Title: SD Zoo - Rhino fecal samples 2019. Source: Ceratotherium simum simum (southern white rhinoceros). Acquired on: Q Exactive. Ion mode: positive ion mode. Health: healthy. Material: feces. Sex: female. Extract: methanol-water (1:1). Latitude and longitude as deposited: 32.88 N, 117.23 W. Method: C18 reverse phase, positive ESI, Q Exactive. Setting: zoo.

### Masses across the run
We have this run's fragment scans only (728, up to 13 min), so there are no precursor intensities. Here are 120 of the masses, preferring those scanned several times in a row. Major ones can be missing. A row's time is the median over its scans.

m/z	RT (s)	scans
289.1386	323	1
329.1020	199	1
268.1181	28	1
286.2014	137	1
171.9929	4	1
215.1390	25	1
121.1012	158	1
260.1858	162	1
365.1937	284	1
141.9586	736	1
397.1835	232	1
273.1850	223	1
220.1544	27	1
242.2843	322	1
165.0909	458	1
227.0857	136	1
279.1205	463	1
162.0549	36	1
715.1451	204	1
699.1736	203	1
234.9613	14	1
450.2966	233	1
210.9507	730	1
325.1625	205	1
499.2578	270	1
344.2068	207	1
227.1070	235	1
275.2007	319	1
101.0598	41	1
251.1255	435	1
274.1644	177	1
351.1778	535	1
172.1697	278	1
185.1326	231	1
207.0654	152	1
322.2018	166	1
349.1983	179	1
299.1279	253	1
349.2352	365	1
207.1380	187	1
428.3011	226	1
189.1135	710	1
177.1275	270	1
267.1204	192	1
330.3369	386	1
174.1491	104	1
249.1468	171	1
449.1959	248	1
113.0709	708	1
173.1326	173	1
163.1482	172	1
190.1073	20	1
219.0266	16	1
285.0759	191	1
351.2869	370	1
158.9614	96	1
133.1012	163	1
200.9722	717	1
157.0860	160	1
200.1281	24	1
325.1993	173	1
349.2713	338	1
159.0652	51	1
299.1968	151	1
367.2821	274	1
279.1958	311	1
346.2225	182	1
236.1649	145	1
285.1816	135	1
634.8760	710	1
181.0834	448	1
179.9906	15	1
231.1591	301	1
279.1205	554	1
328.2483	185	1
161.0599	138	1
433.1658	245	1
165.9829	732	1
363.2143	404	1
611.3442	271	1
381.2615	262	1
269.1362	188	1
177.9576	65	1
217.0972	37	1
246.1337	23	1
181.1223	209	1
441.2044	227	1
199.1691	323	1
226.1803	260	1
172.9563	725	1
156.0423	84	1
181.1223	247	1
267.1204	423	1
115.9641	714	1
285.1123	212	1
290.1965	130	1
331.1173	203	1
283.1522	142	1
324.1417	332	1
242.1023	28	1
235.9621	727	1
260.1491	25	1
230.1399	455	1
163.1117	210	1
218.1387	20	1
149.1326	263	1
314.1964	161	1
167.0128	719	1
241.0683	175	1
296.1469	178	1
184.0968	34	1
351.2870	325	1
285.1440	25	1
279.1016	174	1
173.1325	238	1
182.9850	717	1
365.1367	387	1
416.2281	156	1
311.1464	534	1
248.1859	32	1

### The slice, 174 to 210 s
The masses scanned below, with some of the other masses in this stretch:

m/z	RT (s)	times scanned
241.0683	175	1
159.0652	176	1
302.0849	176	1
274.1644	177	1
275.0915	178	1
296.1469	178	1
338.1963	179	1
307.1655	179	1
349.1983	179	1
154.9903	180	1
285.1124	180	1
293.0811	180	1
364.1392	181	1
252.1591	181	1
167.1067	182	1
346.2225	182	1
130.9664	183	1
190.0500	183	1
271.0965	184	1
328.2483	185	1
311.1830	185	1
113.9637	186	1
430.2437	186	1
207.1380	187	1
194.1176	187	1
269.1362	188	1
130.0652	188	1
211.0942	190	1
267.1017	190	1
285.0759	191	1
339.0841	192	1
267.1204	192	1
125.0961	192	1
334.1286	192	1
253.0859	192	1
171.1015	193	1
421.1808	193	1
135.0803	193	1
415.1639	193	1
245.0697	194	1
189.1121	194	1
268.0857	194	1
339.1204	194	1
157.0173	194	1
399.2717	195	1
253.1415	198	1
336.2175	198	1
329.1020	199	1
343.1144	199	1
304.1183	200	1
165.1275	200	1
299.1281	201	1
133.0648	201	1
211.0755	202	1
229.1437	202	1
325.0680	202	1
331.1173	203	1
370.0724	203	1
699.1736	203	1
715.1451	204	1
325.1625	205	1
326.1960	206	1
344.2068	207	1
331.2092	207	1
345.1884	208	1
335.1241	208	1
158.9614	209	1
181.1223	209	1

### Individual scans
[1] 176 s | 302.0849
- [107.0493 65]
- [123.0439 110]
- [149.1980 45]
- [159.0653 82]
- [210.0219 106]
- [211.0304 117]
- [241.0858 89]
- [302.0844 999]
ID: C16H16NO3S+ fits the precursor's mass; [M+H]+ of C16H15NO3S. Structure not assigned.
Peaks: 302.0844 C16H16NO3S+ (precursor) | 241.0858 C15H13O3+ loss of CH3NS | 211.0304 C9H9NO3S+• | 210.0219 C9H8NO3S+ loss of C7H8 | 123.0439 C7H7O2+ | 107.0493 C7H7O+

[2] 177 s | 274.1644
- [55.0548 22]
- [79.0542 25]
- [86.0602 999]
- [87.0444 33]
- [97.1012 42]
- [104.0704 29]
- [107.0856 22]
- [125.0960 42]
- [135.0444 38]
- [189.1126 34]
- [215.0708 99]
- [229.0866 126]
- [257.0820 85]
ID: Ion C13H24NO5+, likely [M+H]+ of C13H23NO5; structure open. (p = 0.98). Likely class: Carboxylic acids and derivatives.
Candidates for C13H23NO5 [M+H]+, with the chance of each: 9-(3-carboxypropylamino)-9-oxononanoic acid, O=C(O)CCCCCCCC(=O)NCCCC(=O)O (in silico) 0.22 | not listed 0.78
Peaks: 125.0960 C8H13O+ | 97.1012 C7H13+ | 86.0602 C4H8NO+

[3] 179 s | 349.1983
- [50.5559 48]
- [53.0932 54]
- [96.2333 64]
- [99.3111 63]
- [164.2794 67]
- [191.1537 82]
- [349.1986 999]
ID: Tentative composition C18H30NaO5+. A better scan would help confirm this.

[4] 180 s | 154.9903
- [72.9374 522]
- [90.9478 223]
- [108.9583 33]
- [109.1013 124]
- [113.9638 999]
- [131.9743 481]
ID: Reads as inorganic or metal-containing ion. (p = 0.80)

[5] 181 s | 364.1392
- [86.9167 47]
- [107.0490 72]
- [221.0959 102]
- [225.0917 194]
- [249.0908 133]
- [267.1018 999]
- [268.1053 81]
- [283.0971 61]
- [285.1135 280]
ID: Ion C18H22NO7+, likely [M+NH4]+ of C18H18O7; structure open. A better scan would help confirm this. (p = 0.88).
Candidates for C18H18O7 [M+NH4]+, with the chance of each: Inumakilactone B, C=CC1OC(=O)C=C2C3(C)C4OC4C(O)C4(C)C(=O)OC(C43)C3OC213 0.10 | Icacenone, O=C1CC2C(CC3OC(=O)C4C3C23COC4(O)C(O)C3)c2occc21 0.03 | O=C(O)CCCC1=C(CCCC(=O)O)C(=O)c2c(O)cccc2C1=O 0.03 | not listed 0.84
Peaks: 283.0971 C17H15O4+ | 267.1018 C17H15O3+ | 249.0908 C17H13O2+ | 225.0917 C15H13O2+ | 221.0959 C16H13O+ | 107.0490 C7H7O+

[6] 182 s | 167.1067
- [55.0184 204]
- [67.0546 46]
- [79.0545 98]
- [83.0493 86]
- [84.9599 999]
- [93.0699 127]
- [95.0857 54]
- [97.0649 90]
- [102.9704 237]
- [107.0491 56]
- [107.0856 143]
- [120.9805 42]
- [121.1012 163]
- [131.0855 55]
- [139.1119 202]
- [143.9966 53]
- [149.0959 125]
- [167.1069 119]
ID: Ion formula C10H15O2+; adduct and structure open. Some main peaks are unassigned, so the spectrum may be mixed.

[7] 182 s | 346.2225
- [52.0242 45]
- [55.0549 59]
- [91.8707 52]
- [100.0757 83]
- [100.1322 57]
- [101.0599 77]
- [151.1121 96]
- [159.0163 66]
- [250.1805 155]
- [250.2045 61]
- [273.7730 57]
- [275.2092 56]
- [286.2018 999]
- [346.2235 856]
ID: Ion C17H32NO6+, likely [M+H]+ of C17H31NO6; structure open. (p = 0.73).
Peaks: 346.2235 C17H32NO6+ (precursor) | 286.2018 C15H28NO4+ loss of C2H4O2 | 250.1805 C15H24NO2+ | 151.1121 C10H15O+ | 101.0599 C5H9O2+ | 100.0757 C5H10NO+ | 55.0549 C4H7+

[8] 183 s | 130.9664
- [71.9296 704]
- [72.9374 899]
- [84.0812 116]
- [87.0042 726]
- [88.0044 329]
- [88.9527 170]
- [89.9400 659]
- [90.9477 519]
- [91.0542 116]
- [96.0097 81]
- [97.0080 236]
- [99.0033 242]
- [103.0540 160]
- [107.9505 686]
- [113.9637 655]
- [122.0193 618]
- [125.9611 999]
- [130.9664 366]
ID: Likely iron adduct ion: FeC2H5NO2+. (p = 0.97)

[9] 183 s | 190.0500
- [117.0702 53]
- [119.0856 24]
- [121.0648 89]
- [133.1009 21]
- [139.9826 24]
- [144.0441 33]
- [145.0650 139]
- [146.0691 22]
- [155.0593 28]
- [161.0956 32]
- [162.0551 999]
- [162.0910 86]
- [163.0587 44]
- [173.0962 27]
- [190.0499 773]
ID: Tentatively Kynurenic acid, O=C(O)c1cc(=O)c2ccccc2[nH]1 (C10H7NO3, [M+H]+). (p = 0.53).
Candidates for C10H7NO3 [M+H]+, with the chance of each: Kynurenic acid, O=C(O)c1cc(=O)c2ccccc2[nH]1 0.53 | 8-hydroxy-2-quinolinecarboxylic acid, O=C(O)c1ccc2cccc(O)c2n1 0.07 | not listed 0.40
Peaks: 190.0499 C10H8NO3+ (precursor) | 162.0551 C9H8NO2+ loss of CO

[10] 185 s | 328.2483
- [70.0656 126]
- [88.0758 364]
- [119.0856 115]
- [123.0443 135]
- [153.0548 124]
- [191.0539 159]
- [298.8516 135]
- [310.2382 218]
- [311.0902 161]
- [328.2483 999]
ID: Tentative composition C18H34NO4+. (p = 0.85).
Candidates for C18H33NO4 [M+H]+, with the chance of each: 14-oxo-14-(4-oxobutylamino)tetradecanoic acid, O=CCCCNC(=O)CCCCCCCCCCCCC(=O)O 0.14 | not listed 0.86
Peaks: 328.2483 C18H34NO4+ (precursor) | 310.2382 C18H32NO3+ loss of H2O | 153.0548 C8H9O3+ | 123.0443 C7H7O2+ | 119.0856 C9H11+ | 88.0758 C4H10NO+ | 70.0656 C4H8N+

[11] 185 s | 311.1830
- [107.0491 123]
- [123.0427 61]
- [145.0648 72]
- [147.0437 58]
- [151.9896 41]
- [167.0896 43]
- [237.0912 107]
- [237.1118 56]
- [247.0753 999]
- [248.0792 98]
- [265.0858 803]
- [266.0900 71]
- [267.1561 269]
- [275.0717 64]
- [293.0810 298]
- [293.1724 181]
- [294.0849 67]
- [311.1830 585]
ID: Tentative composition C15H28NaO5+. A better scan would help confirm this. Some main peaks are unassigned, so the spectrum may be mixed.

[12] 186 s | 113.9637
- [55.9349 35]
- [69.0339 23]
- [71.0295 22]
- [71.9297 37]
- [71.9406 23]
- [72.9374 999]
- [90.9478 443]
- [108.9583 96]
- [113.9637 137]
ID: Likely iron adduct ion: FeC2H4NO+. (p = 0.97)

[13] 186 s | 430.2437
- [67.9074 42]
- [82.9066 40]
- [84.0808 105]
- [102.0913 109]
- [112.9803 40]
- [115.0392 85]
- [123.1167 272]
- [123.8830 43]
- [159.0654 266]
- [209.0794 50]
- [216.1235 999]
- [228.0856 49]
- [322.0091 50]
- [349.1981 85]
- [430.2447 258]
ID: Likely COC(=O)CCC(=O)OCCN1C(C)(C)CC(OC(=O)CCC(=O)OC)CC1(C)C (C21H35NO8, [M+H]+). (p = 0.75).
Candidates for C21H35NO8 [M+H]+, with the chance of each: COC(=O)CCC(=O)OCCN1C(C)(C)CC(OC(=O)CCC(=O)OC)CC1(C)C 0.75 | not listed 0.25
Peaks: 430.2447 C21H36NO8+ (precursor) | 216.1235 C10H18NO4+ | 159.0654 C7H11O4+ (piece *CCOC(=O)CCC(=O)OC) | 123.1167 C9H15+ | 115.0392 C5H7O3+ (piece *C(=O)CCC(=O)OC) | 102.0913 C5H12NO+ | 84.0808 C5H10N+ tetrahydropyridinium (piperidine type)

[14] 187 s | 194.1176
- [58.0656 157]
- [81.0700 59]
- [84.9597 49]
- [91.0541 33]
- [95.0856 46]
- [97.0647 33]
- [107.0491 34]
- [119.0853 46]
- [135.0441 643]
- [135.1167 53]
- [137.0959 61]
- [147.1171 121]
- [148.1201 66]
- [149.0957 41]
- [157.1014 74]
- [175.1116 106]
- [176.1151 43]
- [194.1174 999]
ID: Ion C11H16NO2+, likely [M]+ of C11H16NO2; structure open. (p = 0.82).
Candidates for C11H16NO2 [M]+, with the chance of each: (4-carboxyphenyl)methyl-trimethylazanium, C[N+](C)(C)Cc1ccc(C(=O)O)cc1 0.44 | (3-carboxyphenyl)methyl-trimethylazanium, C[N+](C)(C)Cc1cccc(C(=O)O)c1 0.05 | not listed 0.51
Peaks: 194.1174 C11H16NO2+ (precursor) | 149.0957 C10H13O+ loss of CH3NO | 137.0959 C9H13O+ loss of C2H3NO | 135.1167 C10H15+ loss of CHNO2 | 135.0441 C8H7O2+ loss of C3H9N | 119.0853 C9H11+ loss of C2H5NO2 | 107.0491 C7H7O+ loss of C4H9NO | 97.0647 C6H9O+ loss of C5H7NO | 95.0856 C7H11+ loss of C4H5NO2 | 91.0541 C7H7+ | 81.0700 C6H9+ | 58.0656 C3H8N+

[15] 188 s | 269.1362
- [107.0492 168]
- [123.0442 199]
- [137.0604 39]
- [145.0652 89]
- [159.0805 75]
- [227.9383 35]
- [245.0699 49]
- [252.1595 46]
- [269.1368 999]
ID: Tentative composition C12H22NaO5+. This ion alone may not settle the call. (p = 0.66).
Peaks: 269.1368 C12H22NaO5+ (precursor) | 159.0805 C11H11O+ | 145.0652 C10H9O+ | 137.0604 C8H9O2+ | 123.0442 C7H7O2+ | 107.0492 C7H7O+

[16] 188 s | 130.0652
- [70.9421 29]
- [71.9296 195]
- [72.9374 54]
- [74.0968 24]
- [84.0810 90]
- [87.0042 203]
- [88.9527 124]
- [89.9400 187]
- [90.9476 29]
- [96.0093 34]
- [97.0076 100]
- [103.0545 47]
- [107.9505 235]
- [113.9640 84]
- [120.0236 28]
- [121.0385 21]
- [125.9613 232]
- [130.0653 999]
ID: Tentative composition C9H8N+. Some main peaks are unassigned, so the spectrum may be mixed.

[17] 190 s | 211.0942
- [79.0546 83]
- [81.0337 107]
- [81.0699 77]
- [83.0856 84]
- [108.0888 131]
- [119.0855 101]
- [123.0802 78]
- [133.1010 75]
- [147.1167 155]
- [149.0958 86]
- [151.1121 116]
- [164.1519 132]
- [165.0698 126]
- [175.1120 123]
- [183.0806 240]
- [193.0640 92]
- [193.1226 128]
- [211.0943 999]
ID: Tentative composition C9H16NaO4+. A better scan would help confirm this.

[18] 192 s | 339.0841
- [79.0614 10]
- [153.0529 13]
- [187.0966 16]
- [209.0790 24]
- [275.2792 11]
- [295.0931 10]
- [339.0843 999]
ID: Tentative composition C17H16NaO6+. A better scan would help confirm this.

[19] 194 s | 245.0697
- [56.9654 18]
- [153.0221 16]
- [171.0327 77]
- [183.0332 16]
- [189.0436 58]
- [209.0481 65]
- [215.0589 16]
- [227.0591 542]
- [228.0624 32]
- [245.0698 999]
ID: Reads as metal adduct ion. (p = 0.92)

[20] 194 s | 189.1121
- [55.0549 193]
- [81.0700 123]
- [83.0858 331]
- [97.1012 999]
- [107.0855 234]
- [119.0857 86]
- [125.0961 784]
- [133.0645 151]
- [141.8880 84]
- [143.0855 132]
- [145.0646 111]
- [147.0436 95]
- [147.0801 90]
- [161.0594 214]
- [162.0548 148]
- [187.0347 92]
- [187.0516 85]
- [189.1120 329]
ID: Ion C9H17O4+, likely [M+H]+ of C9H16O4; structure open. (p = 0.86).
Peaks: 189.1120 C9H17O4+ (precursor) | 125.0961 C8H13O+ loss of CH2O2 + H2O | 107.0855 C8H11+ | 97.1012 C7H13+ loss of C2H4O4 | 83.0858 C6H11+ | 81.0700 C6H9+ | 55.0549 C4H7+

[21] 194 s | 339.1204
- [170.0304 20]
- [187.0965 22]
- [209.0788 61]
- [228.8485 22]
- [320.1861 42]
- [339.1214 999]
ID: Tentative composition C18H20NaO5+.

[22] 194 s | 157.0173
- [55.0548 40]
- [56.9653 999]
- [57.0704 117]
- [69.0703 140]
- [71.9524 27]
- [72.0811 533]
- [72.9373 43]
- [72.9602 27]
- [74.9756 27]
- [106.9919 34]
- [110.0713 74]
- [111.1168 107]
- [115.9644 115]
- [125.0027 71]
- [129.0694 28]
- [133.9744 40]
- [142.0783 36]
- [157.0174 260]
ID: Reads as inorganic or metal-containing ion. A better scan would help confirm this. (p = 0.78)

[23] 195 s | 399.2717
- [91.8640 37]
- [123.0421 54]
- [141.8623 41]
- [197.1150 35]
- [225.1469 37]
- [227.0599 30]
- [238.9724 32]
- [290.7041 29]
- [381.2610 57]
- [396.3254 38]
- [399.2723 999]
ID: Tentative composition C20H40NaO6+.

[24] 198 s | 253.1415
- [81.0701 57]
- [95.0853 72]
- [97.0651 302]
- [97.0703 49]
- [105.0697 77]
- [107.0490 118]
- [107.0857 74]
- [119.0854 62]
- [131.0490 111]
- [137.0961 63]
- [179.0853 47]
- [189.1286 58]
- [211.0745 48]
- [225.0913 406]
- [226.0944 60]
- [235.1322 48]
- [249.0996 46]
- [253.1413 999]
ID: Tentative composition C12H22NaO4+. The call may need more than this one scan.

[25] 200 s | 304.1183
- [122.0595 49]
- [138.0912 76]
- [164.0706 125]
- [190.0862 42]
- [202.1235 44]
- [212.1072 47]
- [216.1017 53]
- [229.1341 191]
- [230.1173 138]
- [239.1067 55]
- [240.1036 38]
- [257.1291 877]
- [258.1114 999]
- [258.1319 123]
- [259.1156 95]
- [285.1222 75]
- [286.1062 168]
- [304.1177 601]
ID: Neutral losses: C2H2O3 to 230.1173. Fragments with one fitting formula: 138.0912 C8H12NO+. Formula: undetermined. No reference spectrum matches.

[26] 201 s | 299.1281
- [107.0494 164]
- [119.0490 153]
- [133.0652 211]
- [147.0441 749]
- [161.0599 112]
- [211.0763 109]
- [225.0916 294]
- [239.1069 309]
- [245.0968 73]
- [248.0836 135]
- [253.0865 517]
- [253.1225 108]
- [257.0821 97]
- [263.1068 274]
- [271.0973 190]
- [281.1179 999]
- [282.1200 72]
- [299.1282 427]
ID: Likely Enterolactone, O=C1OCC(Cc2cccc(O)c2)C1Cc1cccc(O)c1 (C18H18O4, [M+H]+). (p = 0.73).
Candidates for C18H18O4 [M+H]+, with the chance of each: Enterolactone, O=C1OCC(Cc2cccc(O)c2)C1Cc1cccc(O)c1 0.73 | not listed 0.27
Peaks: 299.1282 C18H19O4+ (precursor) | 281.1179 C18H17O3+ loss of H2O | 271.0973 C16H15O4+ loss of C2H4 | 263.1068 C18H15O2+ loss of 2 H2O | 253.1225 C17H17O2+ loss of CH2O2 | 253.0865 C16H13O3+ loss of C2H6O | 248.0836 C17H12O2+• | 245.0968 C18H13O+ loss of 3 H2O | 239.1069 C16H15O2+ loss of C2H4O2 | 225.0916 C15H13O2+ loss of C3H6O2 | 211.0763 C14H11O2+ loss of C4H8O2 | 161.0599 C10H9O2+ | 147.0441 C9H7O2+ | 133.0652 C9H9O+ | 119.0490 C8H7O+ | 107.0494 C7H7O+ (piece *Cc1cccc(O)c1)

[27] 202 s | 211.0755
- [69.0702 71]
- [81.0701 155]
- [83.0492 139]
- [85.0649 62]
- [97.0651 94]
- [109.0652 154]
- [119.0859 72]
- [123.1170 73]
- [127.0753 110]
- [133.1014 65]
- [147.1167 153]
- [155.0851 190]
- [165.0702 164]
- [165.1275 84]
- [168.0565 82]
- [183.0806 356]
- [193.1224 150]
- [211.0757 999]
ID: Tentative composition C14H11O2+.

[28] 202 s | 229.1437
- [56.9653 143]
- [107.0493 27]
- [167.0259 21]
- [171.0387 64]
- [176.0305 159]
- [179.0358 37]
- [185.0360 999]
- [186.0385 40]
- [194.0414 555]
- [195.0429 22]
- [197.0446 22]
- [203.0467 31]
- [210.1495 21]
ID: Tentative composition C12H21O4+. This ion alone may not settle the call. Some main peaks are unassigned, so the spectrum may be mixed.

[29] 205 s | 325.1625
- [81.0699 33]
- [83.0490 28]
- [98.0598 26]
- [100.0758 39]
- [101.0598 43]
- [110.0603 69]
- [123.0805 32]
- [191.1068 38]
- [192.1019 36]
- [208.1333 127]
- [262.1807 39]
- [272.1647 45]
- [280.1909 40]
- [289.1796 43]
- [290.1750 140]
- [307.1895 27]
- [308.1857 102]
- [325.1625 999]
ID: Tentative composition C15H26NaO6+. A better scan would help confirm this.

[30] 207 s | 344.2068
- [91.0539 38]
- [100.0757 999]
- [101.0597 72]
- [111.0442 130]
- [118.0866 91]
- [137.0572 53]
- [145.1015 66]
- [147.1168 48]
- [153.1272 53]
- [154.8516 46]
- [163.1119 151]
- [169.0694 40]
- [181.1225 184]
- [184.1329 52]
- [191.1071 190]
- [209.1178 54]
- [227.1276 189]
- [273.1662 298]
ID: Ion C17H30NO6+, likely [M+H]+ of C17H29NO6; structure open. (p = 0.71).
Peaks: 227.1276 C12H19O4+ | 209.1178 C12H17O3+ | 184.1329 C10H18NO2+ | 181.1225 C11H17O2+ | 163.1119 C11H15O+ | 153.1272 C10H17O+ | 147.1168 C11H15+ | 145.1015 C11H13+ | 118.0866 C5H12NO2+ | 111.0442 C6H7O2+ | 101.0597 C5H9O2+ | 100.0757 C5H10NO+

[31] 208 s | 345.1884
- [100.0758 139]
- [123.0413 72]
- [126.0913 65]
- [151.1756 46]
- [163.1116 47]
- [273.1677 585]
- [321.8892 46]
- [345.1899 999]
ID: Ion C15H30NaO7+, likely [M+Na]+ of C15H30O7; structure open. (p = 0.78).
Candidates for C15H30O7 [M+Na]+, with the chance of each: CCCCOCCOCCOCCOCCOCCC(=O)O 0.50 | CC(O)COC(C)COC(C)COC(C)COCCC(=O)O 0.06 | not listed 0.44
Peaks: 345.1899 C15H30NaO7+ (precursor) | 273.1677 C12H26NaO5+ loss of C3H4O2 | 163.1116 C11H15O+ | 123.0413 C5H8NaO2+

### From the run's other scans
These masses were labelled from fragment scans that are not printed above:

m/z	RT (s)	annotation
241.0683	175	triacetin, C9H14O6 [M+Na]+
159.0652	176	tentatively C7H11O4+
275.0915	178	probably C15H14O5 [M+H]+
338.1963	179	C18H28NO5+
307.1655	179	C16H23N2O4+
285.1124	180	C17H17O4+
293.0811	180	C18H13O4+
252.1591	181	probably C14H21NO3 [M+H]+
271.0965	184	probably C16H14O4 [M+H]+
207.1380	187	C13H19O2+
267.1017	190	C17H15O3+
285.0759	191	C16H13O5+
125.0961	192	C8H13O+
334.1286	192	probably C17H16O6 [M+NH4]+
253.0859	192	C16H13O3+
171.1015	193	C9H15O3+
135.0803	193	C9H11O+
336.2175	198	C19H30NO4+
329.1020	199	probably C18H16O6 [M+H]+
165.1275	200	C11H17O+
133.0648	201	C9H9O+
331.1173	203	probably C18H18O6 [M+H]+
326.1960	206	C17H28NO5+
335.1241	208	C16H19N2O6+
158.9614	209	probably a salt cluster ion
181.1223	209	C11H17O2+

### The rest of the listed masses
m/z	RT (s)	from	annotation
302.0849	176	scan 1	probably C16H15NO3S [M+H]+
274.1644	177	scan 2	probably C13H23NO5 [M+H]+
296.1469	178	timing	probably [M+Na]+ of the molecule that gives 274.1644 (C13H23NO5)
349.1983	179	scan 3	tentatively C18H30NaO5+
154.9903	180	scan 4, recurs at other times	probably an inorganic or metal-containing ion (perhaps background, or a peak's tail)
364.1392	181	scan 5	probably C18H18O7 [M+NH4]+
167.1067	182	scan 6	probably C10H15O2+ (the spectrum may be mixed)
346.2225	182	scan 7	probably C17H31NO6 [M+H]+
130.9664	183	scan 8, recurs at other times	probably an iron adduct ion (perhaps background, or a peak's tail)
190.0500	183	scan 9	tentatively Kynurenic acid, C10H7NO3 [M+H]+
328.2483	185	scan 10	tentatively C18H34NO4+
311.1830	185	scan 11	tentatively C15H28NaO5+ (the spectrum may be mixed)
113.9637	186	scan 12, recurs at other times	probably an iron adduct ion (perhaps background, or a peak's tail)
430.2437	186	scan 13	likely COC(=O)CCC(=O)OCCN1C(C)(C)CC(OC(=O)CCC(=O)OC)CC1(C)C, C21H35NO8 [M+H]+, usually a lab contaminant
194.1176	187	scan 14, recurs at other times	probably C11H16NO2 [M]+ (perhaps background, or a peak's tail)
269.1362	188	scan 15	tentatively C12H22NaO5+
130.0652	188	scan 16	tentatively C9H8N+ (the spectrum may be mixed)
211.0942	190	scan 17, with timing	probably [M+Na]+ of the molecule that gives 189.1121 (C9H16O4)
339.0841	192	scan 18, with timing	probably [M+Na]+ of the molecule that gives 334.1286 (C17H16O6)
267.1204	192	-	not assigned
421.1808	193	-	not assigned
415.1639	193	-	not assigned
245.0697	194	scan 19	probably a metal adduct ion
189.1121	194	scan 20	probably C9H16O4 [M+H]+
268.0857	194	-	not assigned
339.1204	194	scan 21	tentatively C18H20NaO5+
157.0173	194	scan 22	probably an inorganic or metal-containing ion
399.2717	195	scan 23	tentatively C20H40NaO6+
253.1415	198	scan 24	tentatively C12H22NaO4+
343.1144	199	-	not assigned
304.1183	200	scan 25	not assigned
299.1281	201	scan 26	likely Enterolactone, C18H18O4 [M+H]+
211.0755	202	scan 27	tentatively C14H11O2+
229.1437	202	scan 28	tentatively C12H21O4+ (the spectrum may be mixed)
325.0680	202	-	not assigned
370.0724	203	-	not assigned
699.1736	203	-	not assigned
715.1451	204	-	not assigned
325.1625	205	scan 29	tentatively C15H26NaO6+
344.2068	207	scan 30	probably C17H29NO6 [M+H]+
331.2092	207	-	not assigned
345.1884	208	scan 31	probably C15H30O7 [M+Na]+

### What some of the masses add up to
- At 177 s, 2 masses probably come from one molecule, C13H23NO5: 274.1644 [M+H]+ and 296.1469 [M+Na]+.
- At 192 s, 2 masses probably come from one molecule, C17H16O6: 334.1286 [M+NH4]+ and 339.0841 [M+Na]+.
- At 194 s, 2 masses probably come from one molecule, C9H16O4: 189.1121 [M+H]+ and 211.0942 [M+Na]+.